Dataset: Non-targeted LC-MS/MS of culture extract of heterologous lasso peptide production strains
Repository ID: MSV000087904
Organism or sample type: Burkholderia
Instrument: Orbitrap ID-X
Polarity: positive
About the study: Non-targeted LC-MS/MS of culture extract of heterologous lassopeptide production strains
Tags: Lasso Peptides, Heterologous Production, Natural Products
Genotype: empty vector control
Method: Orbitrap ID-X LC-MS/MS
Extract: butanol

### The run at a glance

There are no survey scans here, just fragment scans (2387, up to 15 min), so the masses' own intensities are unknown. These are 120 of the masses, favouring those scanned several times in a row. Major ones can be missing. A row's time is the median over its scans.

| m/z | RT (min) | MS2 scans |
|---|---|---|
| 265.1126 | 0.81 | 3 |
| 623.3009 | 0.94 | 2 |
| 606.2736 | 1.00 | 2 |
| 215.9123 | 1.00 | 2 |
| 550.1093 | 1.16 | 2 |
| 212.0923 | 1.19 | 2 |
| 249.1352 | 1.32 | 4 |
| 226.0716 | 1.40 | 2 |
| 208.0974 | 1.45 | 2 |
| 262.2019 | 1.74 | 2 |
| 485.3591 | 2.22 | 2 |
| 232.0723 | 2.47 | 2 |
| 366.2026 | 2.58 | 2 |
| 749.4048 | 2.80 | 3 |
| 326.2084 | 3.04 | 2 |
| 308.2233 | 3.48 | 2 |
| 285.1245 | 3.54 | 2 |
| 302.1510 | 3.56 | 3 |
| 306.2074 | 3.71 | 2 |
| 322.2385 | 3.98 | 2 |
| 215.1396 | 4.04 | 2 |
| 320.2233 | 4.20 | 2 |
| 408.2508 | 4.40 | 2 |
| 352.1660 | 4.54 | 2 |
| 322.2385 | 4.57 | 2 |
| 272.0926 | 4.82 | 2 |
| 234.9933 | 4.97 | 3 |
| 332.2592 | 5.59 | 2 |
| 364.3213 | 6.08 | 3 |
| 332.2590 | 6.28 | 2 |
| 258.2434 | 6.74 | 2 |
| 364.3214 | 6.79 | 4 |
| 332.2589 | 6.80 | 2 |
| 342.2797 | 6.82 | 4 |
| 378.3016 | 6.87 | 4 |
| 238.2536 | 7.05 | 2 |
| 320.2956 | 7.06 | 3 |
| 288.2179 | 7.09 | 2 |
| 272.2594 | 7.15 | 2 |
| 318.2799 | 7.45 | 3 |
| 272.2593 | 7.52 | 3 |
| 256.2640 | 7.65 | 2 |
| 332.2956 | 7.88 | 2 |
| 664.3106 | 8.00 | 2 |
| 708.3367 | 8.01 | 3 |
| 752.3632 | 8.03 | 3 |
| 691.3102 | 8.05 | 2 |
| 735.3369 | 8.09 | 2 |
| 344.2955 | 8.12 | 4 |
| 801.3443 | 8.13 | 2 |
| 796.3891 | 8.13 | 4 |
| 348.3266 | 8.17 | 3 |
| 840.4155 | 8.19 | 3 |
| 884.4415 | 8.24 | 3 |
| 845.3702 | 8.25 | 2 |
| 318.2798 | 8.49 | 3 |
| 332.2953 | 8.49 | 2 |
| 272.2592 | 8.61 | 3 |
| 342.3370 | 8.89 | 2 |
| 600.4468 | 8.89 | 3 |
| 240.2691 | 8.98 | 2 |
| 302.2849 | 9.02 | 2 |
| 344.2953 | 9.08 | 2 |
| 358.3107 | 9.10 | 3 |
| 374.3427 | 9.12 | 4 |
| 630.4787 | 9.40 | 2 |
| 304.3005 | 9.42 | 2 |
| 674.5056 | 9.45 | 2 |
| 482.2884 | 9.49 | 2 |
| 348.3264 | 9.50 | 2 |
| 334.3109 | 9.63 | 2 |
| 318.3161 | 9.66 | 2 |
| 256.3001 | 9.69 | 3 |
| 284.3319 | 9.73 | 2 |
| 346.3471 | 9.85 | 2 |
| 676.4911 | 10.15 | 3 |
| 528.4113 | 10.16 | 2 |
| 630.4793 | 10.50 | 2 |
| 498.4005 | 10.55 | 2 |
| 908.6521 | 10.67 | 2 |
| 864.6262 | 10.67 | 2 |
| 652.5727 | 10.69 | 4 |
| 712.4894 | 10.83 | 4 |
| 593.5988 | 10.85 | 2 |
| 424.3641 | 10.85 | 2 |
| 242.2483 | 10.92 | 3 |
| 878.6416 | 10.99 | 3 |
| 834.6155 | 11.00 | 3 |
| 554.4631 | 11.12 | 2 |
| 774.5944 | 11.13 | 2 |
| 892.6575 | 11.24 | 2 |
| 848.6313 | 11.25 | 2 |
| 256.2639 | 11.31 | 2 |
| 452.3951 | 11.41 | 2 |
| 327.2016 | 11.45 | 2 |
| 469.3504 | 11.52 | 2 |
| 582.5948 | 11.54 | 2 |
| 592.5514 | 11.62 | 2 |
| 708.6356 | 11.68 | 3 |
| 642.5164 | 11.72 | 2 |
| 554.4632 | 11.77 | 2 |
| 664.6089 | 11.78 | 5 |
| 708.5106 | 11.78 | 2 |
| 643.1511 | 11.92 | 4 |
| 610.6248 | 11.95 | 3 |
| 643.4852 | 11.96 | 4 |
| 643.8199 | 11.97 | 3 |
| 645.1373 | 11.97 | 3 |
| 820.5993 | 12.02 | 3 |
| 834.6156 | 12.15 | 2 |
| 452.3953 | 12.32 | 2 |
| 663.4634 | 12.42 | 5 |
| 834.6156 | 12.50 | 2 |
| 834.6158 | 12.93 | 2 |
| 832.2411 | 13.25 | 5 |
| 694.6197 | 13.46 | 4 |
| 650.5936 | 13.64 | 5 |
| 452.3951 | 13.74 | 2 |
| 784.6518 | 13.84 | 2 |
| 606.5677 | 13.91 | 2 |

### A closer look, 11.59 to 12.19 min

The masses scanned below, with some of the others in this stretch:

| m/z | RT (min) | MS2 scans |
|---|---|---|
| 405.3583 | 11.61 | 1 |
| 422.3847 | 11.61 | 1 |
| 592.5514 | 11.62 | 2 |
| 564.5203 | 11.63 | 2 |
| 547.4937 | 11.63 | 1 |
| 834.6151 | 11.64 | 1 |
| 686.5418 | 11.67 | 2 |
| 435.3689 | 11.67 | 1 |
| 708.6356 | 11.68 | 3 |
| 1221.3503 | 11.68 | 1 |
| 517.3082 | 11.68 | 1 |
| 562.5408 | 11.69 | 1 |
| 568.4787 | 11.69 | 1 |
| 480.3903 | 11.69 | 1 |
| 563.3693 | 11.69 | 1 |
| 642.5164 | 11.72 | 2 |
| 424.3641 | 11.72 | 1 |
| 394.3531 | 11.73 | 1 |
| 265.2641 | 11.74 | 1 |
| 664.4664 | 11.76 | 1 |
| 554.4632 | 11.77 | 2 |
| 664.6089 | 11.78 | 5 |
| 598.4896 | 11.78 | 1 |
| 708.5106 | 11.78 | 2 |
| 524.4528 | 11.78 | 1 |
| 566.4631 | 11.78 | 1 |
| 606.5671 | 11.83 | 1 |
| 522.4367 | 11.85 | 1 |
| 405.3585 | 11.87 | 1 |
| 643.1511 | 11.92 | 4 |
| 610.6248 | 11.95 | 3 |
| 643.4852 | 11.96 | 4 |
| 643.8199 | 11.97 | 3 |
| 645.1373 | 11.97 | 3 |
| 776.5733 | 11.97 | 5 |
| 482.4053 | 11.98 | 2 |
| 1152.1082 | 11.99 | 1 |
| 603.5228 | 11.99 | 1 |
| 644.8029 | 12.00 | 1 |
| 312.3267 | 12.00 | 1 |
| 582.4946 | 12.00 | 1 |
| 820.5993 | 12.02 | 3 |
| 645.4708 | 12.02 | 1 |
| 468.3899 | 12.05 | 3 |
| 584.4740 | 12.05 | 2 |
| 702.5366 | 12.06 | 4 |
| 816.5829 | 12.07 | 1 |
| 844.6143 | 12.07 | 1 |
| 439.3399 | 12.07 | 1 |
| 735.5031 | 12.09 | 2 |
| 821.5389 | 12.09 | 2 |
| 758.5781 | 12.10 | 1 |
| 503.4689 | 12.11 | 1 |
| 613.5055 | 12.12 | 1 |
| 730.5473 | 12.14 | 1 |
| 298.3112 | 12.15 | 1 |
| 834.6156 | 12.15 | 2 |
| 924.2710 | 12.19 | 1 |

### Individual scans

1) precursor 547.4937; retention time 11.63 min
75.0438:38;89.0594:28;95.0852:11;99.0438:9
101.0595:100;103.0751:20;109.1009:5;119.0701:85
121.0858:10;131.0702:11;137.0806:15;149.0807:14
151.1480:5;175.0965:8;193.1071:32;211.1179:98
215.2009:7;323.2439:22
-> Best ion formula, uncertain: C32H67O6+. This ion alone may not settle the call.
Fragment ions: 323.2439: C16H35O6+; 215.2009: C13H27O2+; 211.1179: C8H19O6+; 193.1071: C8H17O5+; 175.0965: C8H15O4+; 151.1480: C11H19+; 149.0807: C6H13O4+; 137.0806: C5H13O4+; 131.0702: C6H11O3+; 121.0858: C5H13O3+; 119.0701: C5H11O3+; 109.1009: C8H13+; 103.0751: C5H11O2+; 101.0595: C5H9O2+; 99.0438: C5H7O2+; 95.0852: C7H11+; 75.0438: C3H7O2+

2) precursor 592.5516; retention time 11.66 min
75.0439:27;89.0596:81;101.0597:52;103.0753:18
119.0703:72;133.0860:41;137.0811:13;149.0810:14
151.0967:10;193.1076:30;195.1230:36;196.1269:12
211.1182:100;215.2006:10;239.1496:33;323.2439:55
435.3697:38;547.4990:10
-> By mass alone: 151.0967 C6H15O4+, 149.0810 C6H13O4+, 137.0811 C5H13O4+, 133.0860 C6H13O3+, 119.0703 C5H11O3+, 103.0753 C5H11O2+, 101.0597 C5H9O2+, 89.0596 C4H9O2+, 75.0439 C3H7O2+. Commonly read as 133.0860 (polyethylene glycol unit), 89.0596 (polyethylene glycol unit), though other structures fit. No formula scored well. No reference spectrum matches.

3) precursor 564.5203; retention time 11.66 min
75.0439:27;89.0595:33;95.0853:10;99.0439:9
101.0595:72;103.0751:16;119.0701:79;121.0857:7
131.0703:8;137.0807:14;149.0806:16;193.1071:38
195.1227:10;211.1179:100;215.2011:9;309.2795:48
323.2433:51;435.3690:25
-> Best ion formula, uncertain: C32H70NO6+.
Fragment ions: 435.3690: C24H51O6+; 323.2433: C16H35O6+; 309.2795: C20H37O2+; 215.2011: C13H27O2+; 211.1179: C8H19O6+; 195.1227: C8H19O5+; 193.1071: C8H17O5+; 149.0806: C6H13O4+; 137.0807: C5H13O4+; 131.0703: C6H11O3+; 121.0857: C5H13O3+; 119.0701: C5H11O3+; 103.0751: C5H11O2+; 101.0595: C5H9O2+; 99.0439: C5H7O2+; 95.0853: C7H11+; 75.0439: C3H7O2+

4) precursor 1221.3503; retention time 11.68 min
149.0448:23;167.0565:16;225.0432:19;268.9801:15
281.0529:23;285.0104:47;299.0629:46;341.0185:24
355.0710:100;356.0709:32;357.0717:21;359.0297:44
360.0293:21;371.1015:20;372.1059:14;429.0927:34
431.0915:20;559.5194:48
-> By mass alone: 167.0565 C6H7N4O2+, 149.0448 C5H9O5+. No formula scored well. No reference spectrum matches.

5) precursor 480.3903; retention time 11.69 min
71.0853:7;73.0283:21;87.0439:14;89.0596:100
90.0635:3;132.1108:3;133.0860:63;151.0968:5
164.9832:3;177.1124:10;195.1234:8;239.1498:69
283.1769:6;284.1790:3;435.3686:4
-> Best ion formula, uncertain: C25H54NO7+.
Fragment ions: 435.3686: C24H51O6+; 239.1498: C10H23O6+; 195.1234: C8H19O5+; 151.0968: C6H15O4+; 87.0439: C4H7O2+; 73.0283: C3H5O2+; 71.0853: C5H11+

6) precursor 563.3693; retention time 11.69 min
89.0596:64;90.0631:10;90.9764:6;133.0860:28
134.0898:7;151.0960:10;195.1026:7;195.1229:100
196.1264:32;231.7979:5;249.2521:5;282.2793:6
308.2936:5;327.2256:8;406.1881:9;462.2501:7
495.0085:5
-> By mass alone: 133.0860 C6H13O3+, 89.0596 C4H9O2+. Commonly read as 133.0860 (polyethylene glycol unit), 89.0596 (polyethylene glycol unit), though other structures fit. No formula scored well. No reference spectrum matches.

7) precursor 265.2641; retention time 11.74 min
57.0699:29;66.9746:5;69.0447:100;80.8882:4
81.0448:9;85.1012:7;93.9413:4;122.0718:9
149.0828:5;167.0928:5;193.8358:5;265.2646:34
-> Ion C17H33N2+, likely [M+H]+ of C17H32N2; structure open.
Fragment ions: 265.2646: C17H33N2+ (precursor); 85.1012: C6H13+; 81.0448: C4H5N2+; 69.0447: C3H5N2+; 57.0699: C4H9+

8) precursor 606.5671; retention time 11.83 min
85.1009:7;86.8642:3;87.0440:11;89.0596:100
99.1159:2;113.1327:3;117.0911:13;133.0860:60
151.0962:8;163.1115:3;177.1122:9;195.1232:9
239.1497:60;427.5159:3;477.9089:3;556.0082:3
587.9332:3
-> Best ion formula, uncertain: C35H76NO6+.
Fragment ions: 239.1497: C10H23O6+; 195.1232: C8H19O5+; 151.0962: C6H15O4+; 117.0911: C6H13O2+; 87.0440: C4H7O2+; 85.1009: C6H13+
Structure candidates for C35H72O6 [M+NH4]+, most likely first: 17% CCCCCCCCCCCCCCCCCCCCCCCCCOCCOCCOCCOCCOCCO (in silico); 83% something else

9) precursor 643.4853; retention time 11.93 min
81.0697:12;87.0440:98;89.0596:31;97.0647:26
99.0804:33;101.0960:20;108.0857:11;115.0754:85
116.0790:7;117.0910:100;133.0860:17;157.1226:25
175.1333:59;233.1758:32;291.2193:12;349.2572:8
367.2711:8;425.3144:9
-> By mass alone: 157.1226 C9H17O2+, 133.0860 C6H13O3+, 117.0910 C6H13O2+, 115.0754 C6H11O2+, 101.0960 C6H13O+, 99.0804 C6H11O+, 97.0647 C6H9O+, 89.0596 C4H9O2+, 87.0440 C4H7O2+, 81.0697 C6H9+. Commonly read as 133.0860 (polyethylene glycol unit), 89.0596 (polyethylene glycol unit), though other structures fit. No formula scored well. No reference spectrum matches.

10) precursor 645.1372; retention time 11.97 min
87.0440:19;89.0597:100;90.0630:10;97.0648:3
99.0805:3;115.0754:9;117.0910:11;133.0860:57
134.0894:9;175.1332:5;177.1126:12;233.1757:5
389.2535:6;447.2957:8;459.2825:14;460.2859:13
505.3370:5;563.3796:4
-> By mass alone: 133.0860 C6H13O3+, 117.0910 C6H13O2+, 115.0754 C6H11O2+, 89.0597 C4H9O2+, 87.0440 C4H7O2+. Commonly read as 133.0860 (polyethylene glycol unit), 89.0597 (polyethylene glycol unit), though other structures fit. No formula scored well. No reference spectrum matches.

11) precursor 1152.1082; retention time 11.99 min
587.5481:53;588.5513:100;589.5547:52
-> The ion is C72H144N4NaO4+. This ion alone may not settle the call. Much of the strong signal is not assigned to this ion.

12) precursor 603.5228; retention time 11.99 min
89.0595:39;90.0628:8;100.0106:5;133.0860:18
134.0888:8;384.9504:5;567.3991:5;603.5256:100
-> Best ion formula, uncertain: C36H72KN2O2+. This ion alone may not settle the call.

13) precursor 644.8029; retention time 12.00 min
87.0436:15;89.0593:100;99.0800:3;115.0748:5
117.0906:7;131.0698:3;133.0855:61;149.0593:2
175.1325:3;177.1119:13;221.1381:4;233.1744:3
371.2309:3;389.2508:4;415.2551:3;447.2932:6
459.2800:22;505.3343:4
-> By mass alone: 133.0855 C6H13O3+, 117.0906 C6H13O2+, 89.0593 C4H9O2+, 87.0436 C4H7O2+. Commonly read as 133.0855 (polyethylene glycol unit), 89.0593 (polyethylene glycol unit), though other structures fit. No formula scored well. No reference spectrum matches.

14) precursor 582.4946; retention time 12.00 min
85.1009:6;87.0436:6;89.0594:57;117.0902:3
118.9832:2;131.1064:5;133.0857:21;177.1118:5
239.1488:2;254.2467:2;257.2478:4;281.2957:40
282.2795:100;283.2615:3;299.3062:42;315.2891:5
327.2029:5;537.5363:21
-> Best ion formula, uncertain: C31H68NO8+. The call may need more than this one scan.
Fragment ions: 315.2891: C19H39O3+; 282.2795: C18H36NO+; 257.2478: C16H33O2+; 131.1064: C7H15O2+; 87.0436: C4H7O2+; 85.1009: C6H13+

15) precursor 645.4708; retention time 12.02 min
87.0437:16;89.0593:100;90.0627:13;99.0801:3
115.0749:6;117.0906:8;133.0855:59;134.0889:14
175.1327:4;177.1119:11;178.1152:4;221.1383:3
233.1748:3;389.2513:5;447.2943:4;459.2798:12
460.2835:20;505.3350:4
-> By mass alone: 133.0855 C6H13O3+, 117.0906 C6H13O2+, 115.0749 C6H11O2+, 89.0593 C4H9O2+, 87.0437 C4H7O2+. Commonly read as 133.0855 (polyethylene glycol unit), 89.0593 (polyethylene glycol unit), though other structures fit. No formula scored well. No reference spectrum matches.

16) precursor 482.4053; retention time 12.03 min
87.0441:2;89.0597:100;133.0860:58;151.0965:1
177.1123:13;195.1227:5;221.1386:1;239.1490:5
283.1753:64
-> Ion C25H56NO7+, likely [M+NH4]+ of C25H52O7; structure open.
Fragment ions: 283.1753: C12H27O7+; 239.1490: C10H23O6+; 195.1227: C8H19O5+
Structure candidates for C25H52O7 [M+NH4]+, most likely first: 27% CCCCCCCCCCCCCOCCOCCOCCOCCOCCOCCO; 8% CCCCCCCCCCCC(C)OCCOCCOCCOCCOCCOCCO (in silico); 65% something else

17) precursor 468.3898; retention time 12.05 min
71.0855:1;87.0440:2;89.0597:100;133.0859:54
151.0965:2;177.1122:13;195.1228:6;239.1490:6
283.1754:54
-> Ion C24H54NO7+, likely [M+NH4]+ of C24H50O7; structure open. Likely class: Organooxygen compounds.
Fragment ions: 283.1754: C12H27O7+; 239.1490: C10H23O6+; 195.1228: C8H19O5+
Structure candidates for C24H50O7 [M+NH4]+, most likely first: 38% Hexaethylene glycol monododecyl ether, CCCCCCCCCCCCOCCOCCOCCOCCOCCOCCO; 5% CCCCCCCCCCC(C)OCCOCCOCCOCCOCCOCCO (in silico); 57% something else

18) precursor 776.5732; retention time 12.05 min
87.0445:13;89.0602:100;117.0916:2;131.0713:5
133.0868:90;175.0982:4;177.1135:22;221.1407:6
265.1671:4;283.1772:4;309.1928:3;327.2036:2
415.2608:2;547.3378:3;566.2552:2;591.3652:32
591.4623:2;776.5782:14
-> Best ion formula, uncertain: C38H82NO14+. The call may need more than this one scan.
Fragment ions: 776.5782: C38H82NO14+ (precursor); 133.0868: C6H13O3+; 89.0602: C4H9O2+; 87.0445: C4H7O2+
Structure candidates for C38H78O14 [M+NH4]+, most likely first: 23% CCCCCCCCCCCCOCCOCCOCCOCCOCCOCCOCCOCCOCCOCCOCCOCCOCCO; 77% something else

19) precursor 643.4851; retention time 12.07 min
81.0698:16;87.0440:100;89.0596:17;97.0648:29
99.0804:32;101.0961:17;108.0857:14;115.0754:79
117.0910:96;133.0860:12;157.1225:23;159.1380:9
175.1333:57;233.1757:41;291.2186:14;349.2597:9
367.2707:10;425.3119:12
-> By mass alone: 159.1380 C9H19O2+, 157.1225 C9H17O2+, 133.0860 C6H13O3+, 117.0910 C6H13O2+, 115.0754 C6H11O2+, 101.0961 C6H13O+, 99.0804 C6H11O+, 97.0648 C6H9O+, 89.0596 C4H9O2+, 87.0440 C4H7O2+, 81.0698 C6H9+. Commonly read as 89.0596 (polyethylene glycol unit), though other structures fit. No formula scored well. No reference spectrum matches.

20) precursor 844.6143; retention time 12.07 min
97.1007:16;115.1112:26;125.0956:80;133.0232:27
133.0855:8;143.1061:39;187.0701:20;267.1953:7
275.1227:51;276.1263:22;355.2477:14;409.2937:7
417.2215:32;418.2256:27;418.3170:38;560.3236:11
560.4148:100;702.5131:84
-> By mass alone: 133.0855 C6H13O3+, 125.0956 C8H13O+, 97.1007 C7H13+. No formula scored well. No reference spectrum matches.

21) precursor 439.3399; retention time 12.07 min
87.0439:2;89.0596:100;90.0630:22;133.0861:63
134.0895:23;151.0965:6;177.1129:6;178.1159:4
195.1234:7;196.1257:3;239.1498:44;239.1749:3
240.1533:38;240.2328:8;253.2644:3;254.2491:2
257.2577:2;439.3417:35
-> Best ion formula, uncertain: C24H48NaO5+.
Fragment ions: 439.3417: C24H48NaO5+ (precursor); 195.1234: C8H19O5+; 151.0965: C6H15O4+

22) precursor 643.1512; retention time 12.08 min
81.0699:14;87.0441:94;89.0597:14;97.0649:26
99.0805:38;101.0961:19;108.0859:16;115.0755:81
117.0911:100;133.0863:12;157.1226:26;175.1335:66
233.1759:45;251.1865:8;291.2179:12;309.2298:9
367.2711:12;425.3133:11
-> By mass alone: 157.1226 C9H17O2+, 133.0863 C6H13O3+, 117.0911 C6H13O2+, 115.0755 C6H11O2+, 101.0961 C6H13O+, 99.0805 C6H11O+, 97.0649 C6H9O+, 89.0597 C4H9O2+, 87.0441 C4H7O2+, 81.0699 C6H9+. No formula scored well. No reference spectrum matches.

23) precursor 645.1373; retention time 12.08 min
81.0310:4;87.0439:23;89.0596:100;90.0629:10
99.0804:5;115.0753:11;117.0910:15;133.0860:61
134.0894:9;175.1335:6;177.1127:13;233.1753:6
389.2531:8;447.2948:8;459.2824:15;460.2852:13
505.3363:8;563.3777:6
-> By mass alone: 133.0860 C6H13O3+, 117.0910 C6H13O2+, 115.0753 C6H11O2+, 99.0804 C6H11O+, 89.0596 C4H9O2+, 87.0439 C4H7O2+. Commonly read as 133.0860 (polyethylene glycol unit), 89.0596 (polyethylene glycol unit), though other structures fit. Formula candidates: C19H33O24+ 0.47. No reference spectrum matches.

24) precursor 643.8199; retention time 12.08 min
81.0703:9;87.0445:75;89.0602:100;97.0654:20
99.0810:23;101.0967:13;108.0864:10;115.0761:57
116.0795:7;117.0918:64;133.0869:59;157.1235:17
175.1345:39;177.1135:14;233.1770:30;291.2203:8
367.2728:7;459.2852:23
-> By mass alone: 89.0602 C4H9O2+, 87.0445 C4H7O2+, 81.0703 C6H9+. Commonly read as 89.0602 (polyethylene glycol unit), though other structures fit. No formula scored well. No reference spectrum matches.

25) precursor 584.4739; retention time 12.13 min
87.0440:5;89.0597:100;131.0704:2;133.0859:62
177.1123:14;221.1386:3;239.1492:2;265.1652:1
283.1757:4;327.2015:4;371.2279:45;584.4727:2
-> [M+NH4]+ of C30H62O9; a weak lead is CCCCCCCCCCCCCCOCCOCCOCCOCCOCCOCCOCCOCCO or something close to it. Likely class: Organooxygen compounds.
Fragment ions: 584.4727: C30H66NO9+ (precursor); 371.2279: C16H35O9+; 283.1757: C12H27O7+; 177.1123: C8H17O4+; 133.0859: C6H13O3+; 89.0597: C4H9O2+; 87.0440: C4H7O2+

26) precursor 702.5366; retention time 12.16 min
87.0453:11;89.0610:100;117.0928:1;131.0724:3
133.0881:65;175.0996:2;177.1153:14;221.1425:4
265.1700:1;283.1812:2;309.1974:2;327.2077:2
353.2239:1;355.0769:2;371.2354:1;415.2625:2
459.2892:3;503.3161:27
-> Best ion formula, uncertain: C35H76NO12+.

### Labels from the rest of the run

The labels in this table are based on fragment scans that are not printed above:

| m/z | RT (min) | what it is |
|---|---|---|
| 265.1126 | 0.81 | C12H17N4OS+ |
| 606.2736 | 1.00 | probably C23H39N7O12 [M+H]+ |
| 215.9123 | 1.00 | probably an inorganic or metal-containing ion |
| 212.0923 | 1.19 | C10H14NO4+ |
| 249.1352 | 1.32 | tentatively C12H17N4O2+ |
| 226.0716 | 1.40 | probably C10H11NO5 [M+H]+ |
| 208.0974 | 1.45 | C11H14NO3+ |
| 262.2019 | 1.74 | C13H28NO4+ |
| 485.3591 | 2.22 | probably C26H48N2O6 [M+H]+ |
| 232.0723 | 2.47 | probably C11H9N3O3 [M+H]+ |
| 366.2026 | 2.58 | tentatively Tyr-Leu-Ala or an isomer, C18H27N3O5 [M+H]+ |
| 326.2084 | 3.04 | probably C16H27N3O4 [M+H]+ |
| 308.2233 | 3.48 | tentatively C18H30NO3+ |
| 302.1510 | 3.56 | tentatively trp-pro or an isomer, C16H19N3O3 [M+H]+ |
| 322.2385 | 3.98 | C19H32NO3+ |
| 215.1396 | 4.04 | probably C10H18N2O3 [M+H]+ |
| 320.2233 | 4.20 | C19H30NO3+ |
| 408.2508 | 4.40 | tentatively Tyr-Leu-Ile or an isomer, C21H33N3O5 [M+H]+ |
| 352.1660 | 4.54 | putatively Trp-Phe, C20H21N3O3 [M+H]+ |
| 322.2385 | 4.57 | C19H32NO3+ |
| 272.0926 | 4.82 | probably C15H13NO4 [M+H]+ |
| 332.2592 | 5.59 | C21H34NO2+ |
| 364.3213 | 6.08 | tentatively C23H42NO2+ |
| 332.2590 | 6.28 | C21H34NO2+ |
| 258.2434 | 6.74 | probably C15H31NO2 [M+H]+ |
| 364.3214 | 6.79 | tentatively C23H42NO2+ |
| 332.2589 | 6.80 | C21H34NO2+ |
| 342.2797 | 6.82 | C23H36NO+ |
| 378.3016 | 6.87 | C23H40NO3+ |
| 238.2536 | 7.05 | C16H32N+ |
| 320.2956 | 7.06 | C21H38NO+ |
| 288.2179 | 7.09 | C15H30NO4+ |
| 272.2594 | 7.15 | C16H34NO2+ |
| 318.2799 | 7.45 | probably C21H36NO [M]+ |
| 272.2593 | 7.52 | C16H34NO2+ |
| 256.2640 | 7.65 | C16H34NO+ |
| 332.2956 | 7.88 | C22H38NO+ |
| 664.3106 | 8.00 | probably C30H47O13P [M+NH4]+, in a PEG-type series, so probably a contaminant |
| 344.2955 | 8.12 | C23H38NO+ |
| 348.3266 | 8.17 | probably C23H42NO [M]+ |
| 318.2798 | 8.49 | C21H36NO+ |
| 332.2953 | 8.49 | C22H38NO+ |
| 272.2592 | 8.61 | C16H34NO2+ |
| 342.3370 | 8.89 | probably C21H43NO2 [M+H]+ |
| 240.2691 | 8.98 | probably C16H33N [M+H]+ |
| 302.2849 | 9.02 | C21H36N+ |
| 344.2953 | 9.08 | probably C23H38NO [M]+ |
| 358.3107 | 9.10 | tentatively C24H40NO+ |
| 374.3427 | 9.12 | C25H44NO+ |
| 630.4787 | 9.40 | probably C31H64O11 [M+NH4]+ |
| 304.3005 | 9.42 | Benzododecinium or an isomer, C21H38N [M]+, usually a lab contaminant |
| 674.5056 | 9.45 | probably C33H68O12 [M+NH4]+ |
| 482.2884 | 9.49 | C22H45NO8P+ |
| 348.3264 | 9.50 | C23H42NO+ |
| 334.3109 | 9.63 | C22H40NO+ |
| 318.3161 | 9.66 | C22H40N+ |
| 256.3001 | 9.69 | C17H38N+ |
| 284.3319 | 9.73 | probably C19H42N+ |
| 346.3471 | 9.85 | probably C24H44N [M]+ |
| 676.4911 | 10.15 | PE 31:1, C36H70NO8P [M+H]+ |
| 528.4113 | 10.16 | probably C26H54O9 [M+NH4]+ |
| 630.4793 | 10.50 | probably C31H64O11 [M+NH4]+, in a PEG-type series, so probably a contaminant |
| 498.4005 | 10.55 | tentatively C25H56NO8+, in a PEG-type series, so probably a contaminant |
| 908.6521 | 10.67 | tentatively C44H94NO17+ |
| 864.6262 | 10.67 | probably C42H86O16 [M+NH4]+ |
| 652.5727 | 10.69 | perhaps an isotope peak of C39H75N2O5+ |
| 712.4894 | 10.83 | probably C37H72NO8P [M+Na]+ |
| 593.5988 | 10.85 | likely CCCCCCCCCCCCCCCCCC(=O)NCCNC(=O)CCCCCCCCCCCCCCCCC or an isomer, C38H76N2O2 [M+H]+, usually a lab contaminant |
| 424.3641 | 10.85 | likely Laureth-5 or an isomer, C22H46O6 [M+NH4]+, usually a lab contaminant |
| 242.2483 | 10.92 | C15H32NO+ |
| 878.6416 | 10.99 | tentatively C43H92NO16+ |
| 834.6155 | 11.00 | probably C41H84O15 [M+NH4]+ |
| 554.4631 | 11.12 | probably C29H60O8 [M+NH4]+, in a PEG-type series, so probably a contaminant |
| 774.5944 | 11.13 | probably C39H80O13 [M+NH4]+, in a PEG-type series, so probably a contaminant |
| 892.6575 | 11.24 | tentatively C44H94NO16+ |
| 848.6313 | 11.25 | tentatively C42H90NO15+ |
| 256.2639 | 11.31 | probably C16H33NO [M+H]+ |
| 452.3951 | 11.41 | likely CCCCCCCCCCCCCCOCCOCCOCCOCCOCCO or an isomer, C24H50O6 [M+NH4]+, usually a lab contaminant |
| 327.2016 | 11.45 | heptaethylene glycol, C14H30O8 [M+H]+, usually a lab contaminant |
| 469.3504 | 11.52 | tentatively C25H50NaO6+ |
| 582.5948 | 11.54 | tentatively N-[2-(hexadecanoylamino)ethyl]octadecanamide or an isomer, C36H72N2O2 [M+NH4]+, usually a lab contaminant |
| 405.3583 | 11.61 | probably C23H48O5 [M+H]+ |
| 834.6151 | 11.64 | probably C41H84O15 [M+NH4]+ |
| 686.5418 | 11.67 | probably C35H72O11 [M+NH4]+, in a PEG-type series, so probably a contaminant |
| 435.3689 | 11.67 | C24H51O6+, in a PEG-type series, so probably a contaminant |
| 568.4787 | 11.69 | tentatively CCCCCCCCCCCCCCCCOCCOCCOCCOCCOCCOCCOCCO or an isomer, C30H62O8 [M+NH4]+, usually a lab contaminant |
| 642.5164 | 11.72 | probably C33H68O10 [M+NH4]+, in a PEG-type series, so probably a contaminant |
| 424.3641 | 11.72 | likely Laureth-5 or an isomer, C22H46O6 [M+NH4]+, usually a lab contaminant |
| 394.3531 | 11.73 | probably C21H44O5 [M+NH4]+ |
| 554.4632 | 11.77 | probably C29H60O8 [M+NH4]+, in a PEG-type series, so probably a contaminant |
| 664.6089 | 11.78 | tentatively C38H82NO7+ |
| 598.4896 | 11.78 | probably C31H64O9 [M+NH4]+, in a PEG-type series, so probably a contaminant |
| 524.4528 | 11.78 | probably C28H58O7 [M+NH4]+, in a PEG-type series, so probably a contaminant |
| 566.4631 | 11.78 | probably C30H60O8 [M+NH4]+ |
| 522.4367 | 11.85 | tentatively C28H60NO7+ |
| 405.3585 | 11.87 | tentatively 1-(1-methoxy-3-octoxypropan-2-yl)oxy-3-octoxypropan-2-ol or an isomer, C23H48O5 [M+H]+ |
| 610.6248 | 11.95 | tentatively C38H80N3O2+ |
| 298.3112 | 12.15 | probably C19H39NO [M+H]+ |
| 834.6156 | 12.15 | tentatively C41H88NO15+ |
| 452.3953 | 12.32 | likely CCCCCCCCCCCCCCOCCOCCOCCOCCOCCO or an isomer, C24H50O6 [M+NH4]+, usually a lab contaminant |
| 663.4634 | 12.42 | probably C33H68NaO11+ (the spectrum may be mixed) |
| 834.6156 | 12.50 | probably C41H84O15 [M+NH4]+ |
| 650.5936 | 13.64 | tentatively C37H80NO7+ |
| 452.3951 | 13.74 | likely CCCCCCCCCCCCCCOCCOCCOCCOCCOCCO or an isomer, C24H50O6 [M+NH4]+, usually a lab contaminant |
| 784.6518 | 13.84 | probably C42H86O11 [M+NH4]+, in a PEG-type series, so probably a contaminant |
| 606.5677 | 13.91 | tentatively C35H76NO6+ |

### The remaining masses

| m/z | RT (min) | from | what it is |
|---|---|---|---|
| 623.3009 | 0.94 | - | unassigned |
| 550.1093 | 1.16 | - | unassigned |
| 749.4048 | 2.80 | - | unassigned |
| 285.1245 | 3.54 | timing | probably [M+H-NH3]+ of the molecule that gives 302.1510 (tentatively trp-pro or an isomer) |
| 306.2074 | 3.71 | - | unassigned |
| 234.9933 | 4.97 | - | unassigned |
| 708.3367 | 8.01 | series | probably an ethoxylated polymer, in a series 44.026 Da apart in neutral mass |
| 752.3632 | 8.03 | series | probably an ethoxylated polymer, in a series 44.026 Da apart in neutral mass |
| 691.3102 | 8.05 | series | probably an ethoxylated polymer, in a series 44.026 Da apart in neutral mass |
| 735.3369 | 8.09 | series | probably an ethoxylated polymer, in a series 44.026 Da apart in neutral mass |
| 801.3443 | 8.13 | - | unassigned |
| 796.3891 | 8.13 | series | probably an ethoxylated polymer, in a series 44.026 Da apart in neutral mass |
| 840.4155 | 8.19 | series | probably an ethoxylated polymer, in a series 44.026 Da apart in neutral mass |
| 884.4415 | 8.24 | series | probably an ethoxylated polymer, in a series 44.026 Da apart in neutral mass |
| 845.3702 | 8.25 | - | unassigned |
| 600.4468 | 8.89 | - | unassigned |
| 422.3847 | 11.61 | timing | probably [M+NH4]+ of the molecule that gives 405.3583 (C23H48O5) |
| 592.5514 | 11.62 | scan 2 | unassigned |
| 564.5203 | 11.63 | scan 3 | tentatively C32H70NO6+ |
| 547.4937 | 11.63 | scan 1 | tentatively C32H67O6+ |
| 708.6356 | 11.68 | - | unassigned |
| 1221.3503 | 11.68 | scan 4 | unassigned |
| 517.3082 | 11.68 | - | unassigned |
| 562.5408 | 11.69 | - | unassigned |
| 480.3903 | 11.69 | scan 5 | tentatively C25H54NO7+ |
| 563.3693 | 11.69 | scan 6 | unassigned |
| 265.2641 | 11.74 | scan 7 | probably C17H32N2 [M+H]+ |
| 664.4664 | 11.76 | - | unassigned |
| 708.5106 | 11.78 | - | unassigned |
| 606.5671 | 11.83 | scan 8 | tentatively C35H76NO6+ |
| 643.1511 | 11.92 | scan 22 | unassigned |
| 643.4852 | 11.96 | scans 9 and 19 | unassigned |
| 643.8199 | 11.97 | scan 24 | unassigned |
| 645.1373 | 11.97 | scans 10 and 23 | unassigned |
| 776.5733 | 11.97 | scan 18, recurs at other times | tentatively C38H82NO14+ (perhaps background, or a peak's tail) |
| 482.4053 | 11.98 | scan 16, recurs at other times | probably C25H52O7 [M+NH4]+ (perhaps background, or a peak's tail) |
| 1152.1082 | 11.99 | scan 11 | probably C72H144N4NaO4+ (the spectrum may be mixed) |
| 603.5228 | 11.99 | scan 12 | tentatively C36H72KN2O2+ |
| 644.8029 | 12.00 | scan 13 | unassigned |
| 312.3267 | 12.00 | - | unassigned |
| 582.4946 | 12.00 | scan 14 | tentatively C31H68NO8+ |
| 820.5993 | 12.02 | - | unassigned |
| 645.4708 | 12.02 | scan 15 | unassigned |
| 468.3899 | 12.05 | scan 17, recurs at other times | probably C24H50O7 [M+NH4]+ (perhaps background, or a peak's tail) |
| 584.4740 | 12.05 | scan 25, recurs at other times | tentatively CCCCCCCCCCCCCCOCCOCCOCCOCCOCCOCCOCCOCCO or an isomer, C30H62O9 [M+NH4]+, usually a lab contaminant (perhaps background, or a peak's tail) |
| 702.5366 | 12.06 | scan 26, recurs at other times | tentatively C35H76NO12+ (perhaps background, or a peak's tail) |
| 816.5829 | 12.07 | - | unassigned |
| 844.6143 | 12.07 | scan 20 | unassigned |
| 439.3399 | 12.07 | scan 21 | tentatively C24H48NaO5+ |
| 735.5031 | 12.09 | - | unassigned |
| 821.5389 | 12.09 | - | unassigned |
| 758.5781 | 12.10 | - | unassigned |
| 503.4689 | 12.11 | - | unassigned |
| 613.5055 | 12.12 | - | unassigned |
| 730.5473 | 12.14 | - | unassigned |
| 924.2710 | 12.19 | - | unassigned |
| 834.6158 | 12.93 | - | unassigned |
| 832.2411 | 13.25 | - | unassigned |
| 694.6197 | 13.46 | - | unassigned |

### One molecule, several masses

- At 3.56 min, 2 masses probably come from one molecule, tentatively trp-pro or an isomer (C16H19N3O3): 302.1510 [M+H]+ and 285.1245 [M+H-NH3]+.
- At 11.61 min, 2 masses probably come from one molecule, C23H48O5: 405.3583 [M+H]+ and 422.3847 [M+NH4]+.